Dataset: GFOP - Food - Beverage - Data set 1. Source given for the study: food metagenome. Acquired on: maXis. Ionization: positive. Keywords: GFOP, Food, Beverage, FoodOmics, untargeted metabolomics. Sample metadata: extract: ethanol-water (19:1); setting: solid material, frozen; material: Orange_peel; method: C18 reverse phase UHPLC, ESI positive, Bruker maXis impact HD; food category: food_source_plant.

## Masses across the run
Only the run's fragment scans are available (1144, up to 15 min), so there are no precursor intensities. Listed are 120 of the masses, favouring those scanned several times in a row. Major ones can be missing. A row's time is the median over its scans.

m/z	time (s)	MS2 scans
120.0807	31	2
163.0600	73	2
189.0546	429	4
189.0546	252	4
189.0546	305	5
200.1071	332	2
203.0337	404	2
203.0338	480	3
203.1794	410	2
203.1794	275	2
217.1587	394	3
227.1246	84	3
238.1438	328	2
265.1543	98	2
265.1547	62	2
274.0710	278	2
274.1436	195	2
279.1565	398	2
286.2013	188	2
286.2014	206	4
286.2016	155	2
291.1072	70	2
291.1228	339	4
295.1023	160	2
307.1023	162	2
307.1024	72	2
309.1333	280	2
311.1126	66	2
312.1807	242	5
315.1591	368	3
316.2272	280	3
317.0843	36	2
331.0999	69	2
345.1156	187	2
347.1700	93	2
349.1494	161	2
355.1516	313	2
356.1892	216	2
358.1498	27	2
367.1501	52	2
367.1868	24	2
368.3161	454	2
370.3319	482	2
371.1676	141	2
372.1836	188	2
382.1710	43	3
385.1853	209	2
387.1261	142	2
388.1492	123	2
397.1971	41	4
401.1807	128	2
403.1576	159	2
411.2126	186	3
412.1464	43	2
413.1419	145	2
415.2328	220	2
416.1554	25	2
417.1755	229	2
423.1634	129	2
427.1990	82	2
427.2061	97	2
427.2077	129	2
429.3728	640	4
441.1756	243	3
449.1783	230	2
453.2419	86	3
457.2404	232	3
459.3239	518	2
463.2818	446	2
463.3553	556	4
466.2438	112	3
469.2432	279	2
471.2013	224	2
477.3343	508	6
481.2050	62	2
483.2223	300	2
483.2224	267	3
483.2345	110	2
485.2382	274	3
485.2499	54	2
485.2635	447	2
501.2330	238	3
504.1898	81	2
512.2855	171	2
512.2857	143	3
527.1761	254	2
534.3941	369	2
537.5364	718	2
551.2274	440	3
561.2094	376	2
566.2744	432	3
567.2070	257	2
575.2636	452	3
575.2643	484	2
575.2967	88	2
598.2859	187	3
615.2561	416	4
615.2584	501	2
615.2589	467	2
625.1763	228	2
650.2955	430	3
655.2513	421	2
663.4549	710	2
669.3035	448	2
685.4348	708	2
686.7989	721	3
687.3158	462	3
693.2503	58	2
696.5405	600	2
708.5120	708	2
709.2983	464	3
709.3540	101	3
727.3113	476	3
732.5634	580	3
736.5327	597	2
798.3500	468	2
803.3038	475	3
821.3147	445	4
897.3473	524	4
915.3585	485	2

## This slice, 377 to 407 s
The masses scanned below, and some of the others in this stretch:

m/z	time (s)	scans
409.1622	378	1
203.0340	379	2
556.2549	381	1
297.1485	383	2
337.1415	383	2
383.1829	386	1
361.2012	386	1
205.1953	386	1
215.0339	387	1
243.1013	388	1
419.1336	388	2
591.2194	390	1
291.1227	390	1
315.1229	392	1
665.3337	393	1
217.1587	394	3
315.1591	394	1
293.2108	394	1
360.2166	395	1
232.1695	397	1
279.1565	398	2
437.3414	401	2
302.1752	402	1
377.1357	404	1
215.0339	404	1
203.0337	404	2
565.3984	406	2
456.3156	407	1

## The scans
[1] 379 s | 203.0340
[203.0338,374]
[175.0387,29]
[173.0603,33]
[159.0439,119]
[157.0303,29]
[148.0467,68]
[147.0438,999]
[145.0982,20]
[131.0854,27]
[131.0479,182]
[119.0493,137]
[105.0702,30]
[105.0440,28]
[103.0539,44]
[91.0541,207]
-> Ion formula C11H7O4+; adduct and structure open. Class: Coumarins and derivatives.
Annotated peaks: 103.0539 C8H7+ (C3O4 lost); 119.0493 C8H7O+ (C3O3 lost); 147.0438 C9H7O2+ (C2O2 lost); 159.0439 C10H7O2+ (CO2 lost); 203.0338 C11H7O4+ precursor

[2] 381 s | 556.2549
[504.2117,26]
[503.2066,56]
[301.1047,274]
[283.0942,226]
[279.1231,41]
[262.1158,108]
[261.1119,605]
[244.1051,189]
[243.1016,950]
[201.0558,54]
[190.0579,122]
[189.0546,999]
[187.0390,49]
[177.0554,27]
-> Ion C30H38NO9+, likely [M+NH4]+ of C30H34O9; structure open. Class: Coumarins and derivatives.
Annotated peaks: 187.0390 C11H7O3+; 189.0546 C11H9O3+; 243.1016 C15H15O3+; 261.1119 C15H17O4+; 279.1231 C15H19O5+; 503.2066 C30H31O7+ (2 H2O + NH3 lost)
Ranked candidates for C30H34O9 [M+NH4]+: COc1ccc2c(c1CC(O)C(C)(C)O)OC1(C=C2)OC(Cc2c(OC)ccc3ccc(=O)oc23)C(C)(C)O1 (0.19); COc1ccc2ccc(=O)oc2c1CC(OC(Cc1c(OC)ccc2ccc(=O)oc12)C(C)(C)O)C(C)(C)O (in silico) (0.14); something else (0.67)

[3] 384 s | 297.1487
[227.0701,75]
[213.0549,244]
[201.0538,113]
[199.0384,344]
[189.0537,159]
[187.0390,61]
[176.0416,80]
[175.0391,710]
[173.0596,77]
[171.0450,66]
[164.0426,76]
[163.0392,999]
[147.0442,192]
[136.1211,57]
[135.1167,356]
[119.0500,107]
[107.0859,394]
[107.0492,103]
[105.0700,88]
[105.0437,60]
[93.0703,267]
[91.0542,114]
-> Ion formula C19H21O3+; adduct and structure open. Class: Prenol lipids.
Annotated peaks: 91.0542 C7H7+; 93.0703 C7H9+; 105.0700 C8H9+; 107.0492 C7H7O+; 107.0859 C8H11+; 119.0500 C8H7O+; 135.1167 C10H15+; 147.0442 C9H7O2+; 163.0392 C9H7O3+; 173.0596 C11H9O2+; 175.0391 C10H7O3+; 187.0390 C11H7O3+; 189.0537 C11H9O3+; 199.0384 C12H7O3+ (C7H14 lost); 201.0538 C12H9O3+ (C7H12 lost); 213.0549 C13H9O3+ (C6H12 lost); 227.0701 C14H11O3+ (C5H10 lost)

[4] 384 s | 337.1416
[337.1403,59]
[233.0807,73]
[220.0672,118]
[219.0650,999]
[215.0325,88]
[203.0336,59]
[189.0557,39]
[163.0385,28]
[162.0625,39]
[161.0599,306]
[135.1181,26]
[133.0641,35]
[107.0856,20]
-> Reads as calcium adduct ion (CaC12H27NO7+).

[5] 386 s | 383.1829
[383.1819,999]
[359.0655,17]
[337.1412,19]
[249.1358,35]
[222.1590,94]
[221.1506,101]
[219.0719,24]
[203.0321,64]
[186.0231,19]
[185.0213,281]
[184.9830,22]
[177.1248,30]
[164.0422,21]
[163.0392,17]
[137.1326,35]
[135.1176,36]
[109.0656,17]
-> Ion C21H28NaO5+, likely [M+Na]+ of C21H28O5; structure open. Class: Coumarins and derivatives.
Annotated peaks: 109.0656 C7H9O+; 135.1176 C10H15+; 137.1326 C10H17+; 163.0392 C9H7O3+; 177.1248 C10H18NaO+; 185.0213 C9H6NaO3+; 203.0321 C9H8NaO4+; 221.1506 C12H22NaO2+; 337.1412 C19H22NaO4+ (C2H6O lost); 383.1819 C21H28NaO5+ precursor
Ranked candidates for C21H28O5 [M+Na]+: 7'-O-Ethylmarmi, CCOC(C)(C)C(O)CCC(C)=CCOc1ccc2ccc(=O)oc2c1 (0.45); CCOC(CCC(C)=CCOc1ccc2ccc(=O)oc2c1)C(C)(C)O (in silico) (0.03); something else (0.52)

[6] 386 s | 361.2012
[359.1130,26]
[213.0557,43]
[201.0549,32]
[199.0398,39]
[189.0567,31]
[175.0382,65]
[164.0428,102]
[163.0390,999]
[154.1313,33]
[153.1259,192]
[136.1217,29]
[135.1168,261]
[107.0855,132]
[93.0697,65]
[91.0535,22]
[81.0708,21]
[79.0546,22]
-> Comes out with scan 5, and together they fit one molecule, C21H28O5, as [M+Na]+ there and [M+H]+ here. So this ion is probably C21H29O5+.
Annotated peaks: 93.0697 C7H9+; 107.0855 C8H11+; 135.1168 C10H15+; 163.0390 C9H7O3+; 175.0382 C10H7O3+
Ranked candidates for C21H28O5 [M+H]+: 7'-O-Ethylmarmi, CCOC(C)(C)C(O)CCC(C)=CCOc1ccc2ccc(=O)oc2c1 (0.50); CCOC(CCC(C)=CCOc1ccc2ccc(=O)oc2c1)C(C)(C)O (in silico) (0.03); something else (0.47)

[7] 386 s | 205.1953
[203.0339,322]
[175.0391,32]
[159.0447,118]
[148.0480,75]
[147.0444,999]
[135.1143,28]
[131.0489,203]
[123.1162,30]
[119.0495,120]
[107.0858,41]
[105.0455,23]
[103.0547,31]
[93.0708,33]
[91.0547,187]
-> Best ion formula, uncertain: C15H25+. Much of the strong signal is not assigned to this ion.

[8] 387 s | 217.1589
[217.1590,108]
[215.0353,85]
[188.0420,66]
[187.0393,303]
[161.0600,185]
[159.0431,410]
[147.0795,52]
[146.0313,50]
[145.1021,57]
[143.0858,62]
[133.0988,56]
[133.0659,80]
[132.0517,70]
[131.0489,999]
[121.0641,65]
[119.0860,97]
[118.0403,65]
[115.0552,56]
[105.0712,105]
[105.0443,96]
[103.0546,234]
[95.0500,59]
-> Best ion formula, uncertain: C15H21O+.
Annotated peaks: 95.0500 C6H7O+; 103.0546 C8H7+; 119.0860 C9H11+ (C6H10O lost); 121.0641 C8H9O+ (C7H12 lost); 131.0489 C9H7O+ (C6H14 lost); 143.0858 C11H11+ (C4H10O lost); 145.1021 C11H13+ (C4H8O lost); 147.0795 C10H11O+ (C5H10 lost); 217.1590 C15H21O+ precursor

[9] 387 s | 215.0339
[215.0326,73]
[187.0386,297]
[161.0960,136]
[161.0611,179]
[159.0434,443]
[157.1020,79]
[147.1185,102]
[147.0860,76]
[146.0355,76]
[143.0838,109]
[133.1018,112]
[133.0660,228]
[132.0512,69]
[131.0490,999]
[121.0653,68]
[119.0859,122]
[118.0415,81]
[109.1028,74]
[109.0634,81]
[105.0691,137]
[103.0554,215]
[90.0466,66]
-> Ion C12H7O4+, likely [M+H]+ of C12H6O4; structure open.
Annotated peaks: 131.0490 C9H7O+ (C3O3 lost); 159.0434 C10H7O2+ (C2O2 lost); 187.0386 C11H7O3+ (CO lost); 215.0326 C12H7O4+ precursor

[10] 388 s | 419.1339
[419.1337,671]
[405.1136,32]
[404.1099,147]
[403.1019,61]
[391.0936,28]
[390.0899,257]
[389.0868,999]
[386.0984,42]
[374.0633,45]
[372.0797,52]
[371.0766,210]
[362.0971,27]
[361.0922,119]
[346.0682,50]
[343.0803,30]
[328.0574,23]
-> Tentatively 7-Hydroxy-3,3',4',5,6,8-hexamethoxyflavone, COc1ccc(-c2oc3c(OC)c(O)c(OC)c(OC)c3c(=O)c2OC)cc1OC or a related isomer (C21H22O9, [M+H]+). Class: Flavonoids.
Annotated peaks: 361.0922 C18H17O8+ (C3H6O lost); 371.0766 C19H15O8+; 389.0868 C19H17O9+ (C2H6 lost); 403.1019 C20H19O9+ (CH4 lost); 404.1099 C20H20O9+•; 419.1337 C21H23O9+ precursor

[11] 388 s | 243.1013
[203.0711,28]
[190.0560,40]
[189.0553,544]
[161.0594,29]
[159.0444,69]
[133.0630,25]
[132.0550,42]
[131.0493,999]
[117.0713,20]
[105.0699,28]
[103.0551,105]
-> Ion formula C15H15O3+; adduct and structure open. Class: Coumarins and derivatives.
Annotated peaks: 103.0551 C8H7+; 131.0493 C9H7O+; 159.0444 C10H7O2+ (C5H8O lost); 189.0553 C11H9O3+ (C4H6 lost)

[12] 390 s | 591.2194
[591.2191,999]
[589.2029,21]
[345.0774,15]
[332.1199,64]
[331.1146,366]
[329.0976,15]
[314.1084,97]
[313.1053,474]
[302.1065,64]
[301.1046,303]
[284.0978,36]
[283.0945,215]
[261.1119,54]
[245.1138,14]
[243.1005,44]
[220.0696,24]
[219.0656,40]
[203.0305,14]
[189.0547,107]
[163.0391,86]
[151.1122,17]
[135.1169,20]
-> Ion C31H36NaO10+, likely [M+Na]+ of C31H36O10; structure open.
Annotated peaks: 135.1169 C10H15+; 163.0391 C9H7O3+; 189.0547 C11H9O3+; 219.0656 C12H11O4+; 243.1005 C15H15O3+; 261.1119 C15H17O4+; 283.0945 C15H16NaO4+; 301.1046 C15H18NaO5+; 313.1053 C16H18NaO5+; 331.1146 C16H20NaO6+; 591.2191 C31H36NaO10+ precursor

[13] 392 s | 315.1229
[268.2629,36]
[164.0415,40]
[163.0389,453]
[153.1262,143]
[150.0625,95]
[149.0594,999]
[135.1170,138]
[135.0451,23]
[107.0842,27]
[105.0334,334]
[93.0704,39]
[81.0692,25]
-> Ion C18H19O5+, likely [M+H]+ of C18H18O5; structure open.
Annotated peaks: 105.0334 C7H5O+; 135.1170 C10H15+; 149.0594 C9H9O2+; 163.0389 C9H7O3+
Ranked candidates for C18H18O5 [M+H]+: Diethylene glycol dibenzoate, O=C(OCCOCCOC(=O)c1ccccc1)c1ccccc1 (0.48); something else (0.52)

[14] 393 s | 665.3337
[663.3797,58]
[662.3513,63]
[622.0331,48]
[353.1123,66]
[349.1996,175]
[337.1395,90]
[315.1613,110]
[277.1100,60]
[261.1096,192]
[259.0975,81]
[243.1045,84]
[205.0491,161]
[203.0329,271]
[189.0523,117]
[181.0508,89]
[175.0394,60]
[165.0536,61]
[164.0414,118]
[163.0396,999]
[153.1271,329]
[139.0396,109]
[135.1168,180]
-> Low-mass fragments fit 153.1271 C10H17O+, 135.1168 C10H15+.

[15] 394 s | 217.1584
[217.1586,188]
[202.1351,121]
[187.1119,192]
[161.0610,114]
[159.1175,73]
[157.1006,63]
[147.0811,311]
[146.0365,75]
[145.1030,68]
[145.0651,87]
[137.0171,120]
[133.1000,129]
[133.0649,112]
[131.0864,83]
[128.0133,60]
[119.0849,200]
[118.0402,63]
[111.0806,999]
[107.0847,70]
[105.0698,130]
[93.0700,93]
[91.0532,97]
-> Ion C15H21O+, likely [M+H]+ of C15H20O; structure open.
Annotated peaks: 93.0700 C7H9+; 105.0698 C8H9+; 107.0847 C8H11+; 111.0806 C7H11O+; 119.0849 C9H11+ (C6H10O lost); 131.0864 C10H11+ (C5H10O lost); 133.0649 C9H9O+ (C6H12 lost); 145.0651 C10H9O+ (C5H12 lost); 147.0811 C10H11O+ (C5H10 lost); 157.1006 C12H13+ (C3H8O lost); 159.1175 C12H15+ (C3H6O lost); 187.1119 C13H15O+ (C2H6 lost); 202.1351 C14H18O+•; 217.1586 C15H21O+ precursor
Ranked candidates for C15H20O [M+H]+: CC1=C2C=C(C(C)C)C=CC2(C)CCC1=O (in silico) (0.11); CC(C)=C1C=CC2=CC(=O)CC(C)C2(C)C1 (0.03); something else (0.86)

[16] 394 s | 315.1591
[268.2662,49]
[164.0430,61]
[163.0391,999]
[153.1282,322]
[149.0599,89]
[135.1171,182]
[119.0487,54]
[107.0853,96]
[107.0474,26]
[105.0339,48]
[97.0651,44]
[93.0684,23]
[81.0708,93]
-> Ion C19H23O4+, likely [M+H]+ of C19H22O4; structure open. Class: Coumarins and derivatives.
Annotated peaks: 81.0708 C6H9+; 97.0651 C6H9O+; 105.0339 C7H5O+; 107.0853 C8H11+; 119.0487 C8H7O+; 135.1171 C10H15+; 149.0599 C9H9O2+; 153.1282 C10H17O+; 163.0391 C9H7O3+

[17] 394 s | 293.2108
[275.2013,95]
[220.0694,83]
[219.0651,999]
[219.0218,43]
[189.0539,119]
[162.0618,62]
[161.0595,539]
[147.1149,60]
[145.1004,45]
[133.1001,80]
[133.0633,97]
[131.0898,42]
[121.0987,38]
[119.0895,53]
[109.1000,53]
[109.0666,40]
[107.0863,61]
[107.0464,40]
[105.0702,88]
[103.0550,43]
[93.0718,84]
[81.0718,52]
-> Best ion formula, uncertain: C18H29O3+. Another ion of the same compound would help confirm this. Much of the strong signal is not assigned to this ion.

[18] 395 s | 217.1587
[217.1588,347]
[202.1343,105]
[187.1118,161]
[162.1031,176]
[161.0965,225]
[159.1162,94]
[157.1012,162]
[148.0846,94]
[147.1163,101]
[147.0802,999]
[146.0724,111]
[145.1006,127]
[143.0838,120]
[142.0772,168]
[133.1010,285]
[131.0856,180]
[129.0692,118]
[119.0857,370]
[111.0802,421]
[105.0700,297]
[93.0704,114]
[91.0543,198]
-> Ion formula C15H21O+; adduct and structure open.
Annotated peaks: 91.0543 C7H7+; 93.0704 C7H9+; 105.0700 C8H9+; 111.0802 C7H11O+; 119.0857 C9H11+ (C6H10O lost); 129.0692 C10H9+ (C5H12O lost); 131.0856 C10H11+ (C5H10O lost); 133.1010 C10H13+ (C5H8O lost); 142.0772 C11H10+•; 145.1006 C11H13+ (C4H8O lost); 146.0724 C10H10O+•; 147.0802 C10H11O+ (C5H10 lost); 147.1163 C11H15+ (C4H6O lost); 157.1012 C12H13+ (C3H8O lost); 159.1162 C12H15+ (C3H6O lost); 161.0965 C11H13O+ (C4H8 lost); 162.1031 C11H14O+•; 187.1118 C13H15O+ (C2H6 lost); 202.1343 C14H18O+•; 217.1588 C15H21O+ precursor

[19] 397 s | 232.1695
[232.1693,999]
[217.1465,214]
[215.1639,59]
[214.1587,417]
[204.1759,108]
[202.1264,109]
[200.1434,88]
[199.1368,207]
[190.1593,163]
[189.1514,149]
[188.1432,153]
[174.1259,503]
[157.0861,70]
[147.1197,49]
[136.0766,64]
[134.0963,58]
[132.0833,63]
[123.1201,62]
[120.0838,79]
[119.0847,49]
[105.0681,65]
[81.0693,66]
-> Best ion formula, uncertain: C15H22NO+. This spectrum alone may not be enough to confirm it.
Annotated peaks: 81.0693 C6H9+; 119.0847 C9H11+; 134.0963 C9H12N+ (C6H10O lost); 136.0766 C8H10NO+ (C7H12 lost); 188.1432 C13H18N+ (C2H4O lost); 189.1514 C13H19N+•; 190.1593 C13H20N+ (C2H2O lost); 200.1434 C14H18N+ (CH4O lost); 214.1587 C15H20N+ (H2O lost); 217.1465 C14H19NO+•; 232.1693 C15H22NO+ precursor

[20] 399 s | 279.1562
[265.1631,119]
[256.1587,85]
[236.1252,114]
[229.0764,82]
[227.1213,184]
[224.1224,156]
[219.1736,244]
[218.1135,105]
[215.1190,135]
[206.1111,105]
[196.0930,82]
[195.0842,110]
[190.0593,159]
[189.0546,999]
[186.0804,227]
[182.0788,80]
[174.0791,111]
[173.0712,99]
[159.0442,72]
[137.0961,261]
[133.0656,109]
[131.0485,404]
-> Low-mass fragments fit 137.0961 C9H13O+.

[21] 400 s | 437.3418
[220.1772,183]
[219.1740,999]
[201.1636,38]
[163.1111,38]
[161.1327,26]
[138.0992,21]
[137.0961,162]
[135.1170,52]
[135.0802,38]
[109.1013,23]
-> Ion formula C30H45O2+; adduct and structure open. Class: Prenol lipids.
Annotated peaks: 135.1170 C10H15+; 137.0961 C9H13O+; 219.1740 C15H23O+

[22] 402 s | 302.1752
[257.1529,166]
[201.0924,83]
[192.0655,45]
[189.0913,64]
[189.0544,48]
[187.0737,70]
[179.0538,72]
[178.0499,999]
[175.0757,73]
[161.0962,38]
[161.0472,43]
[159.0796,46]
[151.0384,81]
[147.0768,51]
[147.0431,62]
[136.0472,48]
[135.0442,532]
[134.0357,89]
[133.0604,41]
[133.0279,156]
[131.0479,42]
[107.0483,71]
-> Ion C18H24NO3+, likely [M+H]+ of C18H23NO3; structure open.
Annotated peaks: 107.0483 C7H7O+; 133.0279 C8H5O2+; 135.0442 C8H7O2+; 147.0431 C9H7O2+; 151.0384 C8H7O3+; 159.0796 C11H11O+; 175.0757 C11H11O2+; 178.0499 C9H8NO3+; 189.0544 C11H9O3+; 189.0913 C12H13O2+; 192.0655 C10H10NO3+; 257.1529 C17H21O2+ (CH3NO lost)

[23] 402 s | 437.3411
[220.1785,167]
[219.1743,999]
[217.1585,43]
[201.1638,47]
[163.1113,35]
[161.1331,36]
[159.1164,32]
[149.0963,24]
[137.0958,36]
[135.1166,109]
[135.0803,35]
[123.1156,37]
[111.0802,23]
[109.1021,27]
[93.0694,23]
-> Ion formula C30H45O2+; adduct and structure open. Class: Prenol lipids.
Annotated peaks: 135.1166 C10H15+; 201.1638 C15H21+; 217.1585 C15H21O+; 219.1743 C15H23O+

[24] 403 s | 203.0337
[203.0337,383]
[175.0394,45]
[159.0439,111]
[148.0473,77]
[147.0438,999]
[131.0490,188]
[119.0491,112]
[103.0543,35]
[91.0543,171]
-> Ion formula C11H7O4+; adduct and structure open. Class: Coumarins and derivatives.
Annotated peaks: 119.0491 C8H7O+ (C3O3 lost); 131.0490 C9H7O+ (C2O3 lost); 147.0438 C9H7O2+ (C2O2 lost); 159.0439 C10H7O2+ (CO2 lost); 175.0394 C10H7O3+ (CO lost); 203.0337 C11H7O4+ precursor

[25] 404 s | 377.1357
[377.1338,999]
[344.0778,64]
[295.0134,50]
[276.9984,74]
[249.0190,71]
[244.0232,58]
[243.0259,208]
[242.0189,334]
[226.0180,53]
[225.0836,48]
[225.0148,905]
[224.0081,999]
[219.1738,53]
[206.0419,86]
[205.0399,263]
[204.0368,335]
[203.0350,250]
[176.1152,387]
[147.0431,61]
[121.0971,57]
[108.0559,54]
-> Low-mass fragments fit 121.0971 C4H13N2O2+, 108.0559 C5H6N3+.

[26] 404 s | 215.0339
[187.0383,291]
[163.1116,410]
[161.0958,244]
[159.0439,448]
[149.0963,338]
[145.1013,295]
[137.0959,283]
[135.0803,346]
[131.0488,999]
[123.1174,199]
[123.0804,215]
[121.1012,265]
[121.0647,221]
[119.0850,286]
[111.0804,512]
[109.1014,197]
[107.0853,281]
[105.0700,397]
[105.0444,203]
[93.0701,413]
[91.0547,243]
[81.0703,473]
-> Ion C12H7O4+, likely [M+H]+ of C12H6O4; structure open. Much of the strong signal is not assigned to this ion.

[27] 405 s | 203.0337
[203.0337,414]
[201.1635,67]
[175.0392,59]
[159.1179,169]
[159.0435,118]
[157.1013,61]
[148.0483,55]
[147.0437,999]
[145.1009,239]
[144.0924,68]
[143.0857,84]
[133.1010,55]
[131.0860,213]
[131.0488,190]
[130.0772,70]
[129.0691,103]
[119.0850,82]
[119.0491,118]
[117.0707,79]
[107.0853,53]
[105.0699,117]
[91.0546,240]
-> Ion C11H7O4+, likely [M+H]+ of C11H6O4; structure open. Class: Coumarins and derivatives.
Annotated peaks: 119.0491 C8H7O+ (C3O3 lost); 131.0488 C9H7O+ (C2O3 lost); 147.0437 C9H7O2+ (C2O2 lost); 159.0435 C10H7O2+ (CO2 lost); 175.0392 C10H7O3+ (CO lost); 203.0337 C11H7O4+ precursor
Ranked candidates for C11H6O4 [M+H]+: Xanthotoxol, O=c1ccc2cc3ccoc3c(O)c2o1 (0.09); Bergaptol, O=c1ccc2c(O)c3ccoc3cc2o1 (0.09); Isobergaptol, O=c1ccc2c(O)cc3occc3c2o1 (0.04); something else (0.78)

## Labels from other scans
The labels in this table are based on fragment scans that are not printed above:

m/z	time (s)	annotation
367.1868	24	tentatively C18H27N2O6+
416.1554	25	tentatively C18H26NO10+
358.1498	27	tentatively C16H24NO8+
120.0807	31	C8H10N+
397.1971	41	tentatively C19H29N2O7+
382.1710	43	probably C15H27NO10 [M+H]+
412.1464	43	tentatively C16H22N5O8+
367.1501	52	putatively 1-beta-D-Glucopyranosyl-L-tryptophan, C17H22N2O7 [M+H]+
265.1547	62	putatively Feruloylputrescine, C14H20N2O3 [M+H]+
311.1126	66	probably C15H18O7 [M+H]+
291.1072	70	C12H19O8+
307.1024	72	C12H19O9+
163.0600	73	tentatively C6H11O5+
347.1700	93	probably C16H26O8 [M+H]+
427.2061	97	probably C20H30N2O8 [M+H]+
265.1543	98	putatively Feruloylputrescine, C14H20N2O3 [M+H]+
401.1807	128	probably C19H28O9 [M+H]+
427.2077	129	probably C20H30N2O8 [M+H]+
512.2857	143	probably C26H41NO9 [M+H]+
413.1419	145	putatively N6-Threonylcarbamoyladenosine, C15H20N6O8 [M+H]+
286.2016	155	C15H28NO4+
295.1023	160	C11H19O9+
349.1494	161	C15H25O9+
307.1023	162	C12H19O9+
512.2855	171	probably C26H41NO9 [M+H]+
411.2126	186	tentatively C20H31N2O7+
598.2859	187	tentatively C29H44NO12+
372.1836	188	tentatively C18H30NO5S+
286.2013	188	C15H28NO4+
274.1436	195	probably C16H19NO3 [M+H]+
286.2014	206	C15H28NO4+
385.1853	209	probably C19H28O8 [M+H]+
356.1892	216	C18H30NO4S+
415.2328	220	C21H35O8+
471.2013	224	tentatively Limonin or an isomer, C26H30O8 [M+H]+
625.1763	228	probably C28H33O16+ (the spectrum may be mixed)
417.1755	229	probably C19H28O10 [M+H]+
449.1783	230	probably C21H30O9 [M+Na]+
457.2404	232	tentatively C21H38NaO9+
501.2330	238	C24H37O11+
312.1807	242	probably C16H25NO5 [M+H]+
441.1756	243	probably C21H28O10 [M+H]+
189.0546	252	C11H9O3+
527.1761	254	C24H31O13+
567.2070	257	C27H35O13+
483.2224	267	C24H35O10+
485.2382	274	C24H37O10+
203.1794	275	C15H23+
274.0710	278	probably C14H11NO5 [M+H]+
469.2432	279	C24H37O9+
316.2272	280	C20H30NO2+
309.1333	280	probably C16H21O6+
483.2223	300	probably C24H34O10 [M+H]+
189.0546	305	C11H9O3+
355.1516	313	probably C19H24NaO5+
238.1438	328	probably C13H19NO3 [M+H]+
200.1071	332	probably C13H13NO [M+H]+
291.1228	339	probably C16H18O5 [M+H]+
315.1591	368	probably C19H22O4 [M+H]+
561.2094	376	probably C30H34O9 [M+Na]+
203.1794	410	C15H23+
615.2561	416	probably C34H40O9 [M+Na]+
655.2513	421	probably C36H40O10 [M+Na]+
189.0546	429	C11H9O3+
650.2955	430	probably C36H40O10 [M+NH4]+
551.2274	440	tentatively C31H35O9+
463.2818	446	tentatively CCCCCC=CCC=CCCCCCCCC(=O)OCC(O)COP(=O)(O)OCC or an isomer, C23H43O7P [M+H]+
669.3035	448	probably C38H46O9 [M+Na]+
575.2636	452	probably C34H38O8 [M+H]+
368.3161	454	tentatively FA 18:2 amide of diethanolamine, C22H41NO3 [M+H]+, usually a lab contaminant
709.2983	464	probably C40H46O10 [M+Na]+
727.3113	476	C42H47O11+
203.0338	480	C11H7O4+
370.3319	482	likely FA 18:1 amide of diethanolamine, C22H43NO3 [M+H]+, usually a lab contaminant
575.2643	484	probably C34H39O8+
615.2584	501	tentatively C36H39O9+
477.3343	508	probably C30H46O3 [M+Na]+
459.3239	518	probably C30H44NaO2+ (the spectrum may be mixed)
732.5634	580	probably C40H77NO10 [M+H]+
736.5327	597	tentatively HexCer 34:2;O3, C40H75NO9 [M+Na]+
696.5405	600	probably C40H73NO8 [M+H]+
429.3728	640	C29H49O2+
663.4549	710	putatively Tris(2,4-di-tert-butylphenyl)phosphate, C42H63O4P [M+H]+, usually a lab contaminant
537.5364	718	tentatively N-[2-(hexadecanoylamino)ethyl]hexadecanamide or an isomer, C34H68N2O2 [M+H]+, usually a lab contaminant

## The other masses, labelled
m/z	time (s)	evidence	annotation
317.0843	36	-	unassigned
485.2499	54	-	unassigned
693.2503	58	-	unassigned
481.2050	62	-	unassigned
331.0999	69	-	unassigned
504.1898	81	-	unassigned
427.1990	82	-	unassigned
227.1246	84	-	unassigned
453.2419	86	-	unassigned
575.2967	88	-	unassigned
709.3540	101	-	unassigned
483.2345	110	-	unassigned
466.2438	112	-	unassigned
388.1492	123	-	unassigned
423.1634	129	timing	probably [M+Na]+ of the molecule that gives 401.1807 (C19H28O9)
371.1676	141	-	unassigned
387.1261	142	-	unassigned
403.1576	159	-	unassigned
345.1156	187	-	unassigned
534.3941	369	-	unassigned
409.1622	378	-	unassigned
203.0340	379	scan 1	C11H7O4+
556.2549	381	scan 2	probably C30H34O9 [M+NH4]+
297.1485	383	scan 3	C19H21O3+
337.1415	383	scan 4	probably a calcium adduct ion
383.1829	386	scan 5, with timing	probably [M+Na]+ of the molecule that gives 361.2012 (C21H28O5)
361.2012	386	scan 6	probably C21H28O5 [M+H]+
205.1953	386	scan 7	tentatively C15H25+ (the spectrum may be mixed)
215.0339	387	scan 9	probably C12H6O4 [M+H]+
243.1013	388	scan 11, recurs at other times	C15H15O3+ (perhaps background, or a peak's tail)
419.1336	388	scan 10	tentatively 7-Hydroxy-3,3',4',5,6,8-hexamethoxyflavone or an isomer, C21H22O9 [M+H]+
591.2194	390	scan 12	probably C31H36O10 [M+Na]+
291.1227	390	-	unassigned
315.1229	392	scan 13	probably C18H18O5 [M+H]+
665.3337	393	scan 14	unassigned
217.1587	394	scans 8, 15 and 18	probably C15H20O [M+H]+
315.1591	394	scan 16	probably C19H22O4 [M+H]+
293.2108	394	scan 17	tentatively C18H29O3+ (the spectrum may be mixed)
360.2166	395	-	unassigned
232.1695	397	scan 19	tentatively C15H22NO+
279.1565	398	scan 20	unassigned
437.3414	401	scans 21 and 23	C30H45O2+
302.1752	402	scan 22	probably C18H23NO3 [M+H]+
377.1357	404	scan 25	unassigned
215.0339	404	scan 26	probably C12H6O4 [M+H]+ (the spectrum may be mixed)
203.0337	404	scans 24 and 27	probably C11H6O4 [M+H]+
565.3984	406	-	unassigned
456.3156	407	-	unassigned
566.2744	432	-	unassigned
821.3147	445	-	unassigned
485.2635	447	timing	probably [M+Na]+ of the molecule that gives 463.2818 (tentatively CCCCCC=CCC=CCCCCCCCC(=O)OCC(O)COP(=O)(O)OCC or an isomer)
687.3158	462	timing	probably [M+H]+ of the molecule that gives 709.2983 (C40H46O10)
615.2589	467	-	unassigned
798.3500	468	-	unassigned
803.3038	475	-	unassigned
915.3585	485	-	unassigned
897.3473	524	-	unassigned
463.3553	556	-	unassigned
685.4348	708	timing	probably [M+Na]+ of the molecule that gives 663.4549 (putatively Tris(2,4-di-tert-butylphenyl)phosphate), usually a lab contaminant
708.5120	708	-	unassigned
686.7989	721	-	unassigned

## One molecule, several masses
- At 128 s, 2 masses probably come from one molecule, C19H28O9: 401.1807 [M+H]+ and 423.1634 [M+Na]+.
- At 386 s, 2 masses probably come from one molecule, C21H28O5: 361.2012 [M+H]+ and 383.1829 [M+Na]+.
- At 446 s, 2 masses probably come from one molecule, tentatively CCCCCC=CCC=CCCCCCCCC(=O)OCC(O)COP(=O)(O)OCC or an isomer (C23H43O7P): 463.2818 [M+H]+ and 485.2635 [M+Na]+.
- At 464 s, 2 masses probably come from one molecule, C40H46O10: 709.2983 [M+Na]+ and 687.3158 [M+H]+.
- At 710 s, 2 masses probably come from one molecule, putatively Tris(2,4-di-tert-butylphenyl)phosphate (C42H63O4P), usually a lab contaminant: 663.4549 [M+H]+ and 685.4348 [M+Na]+.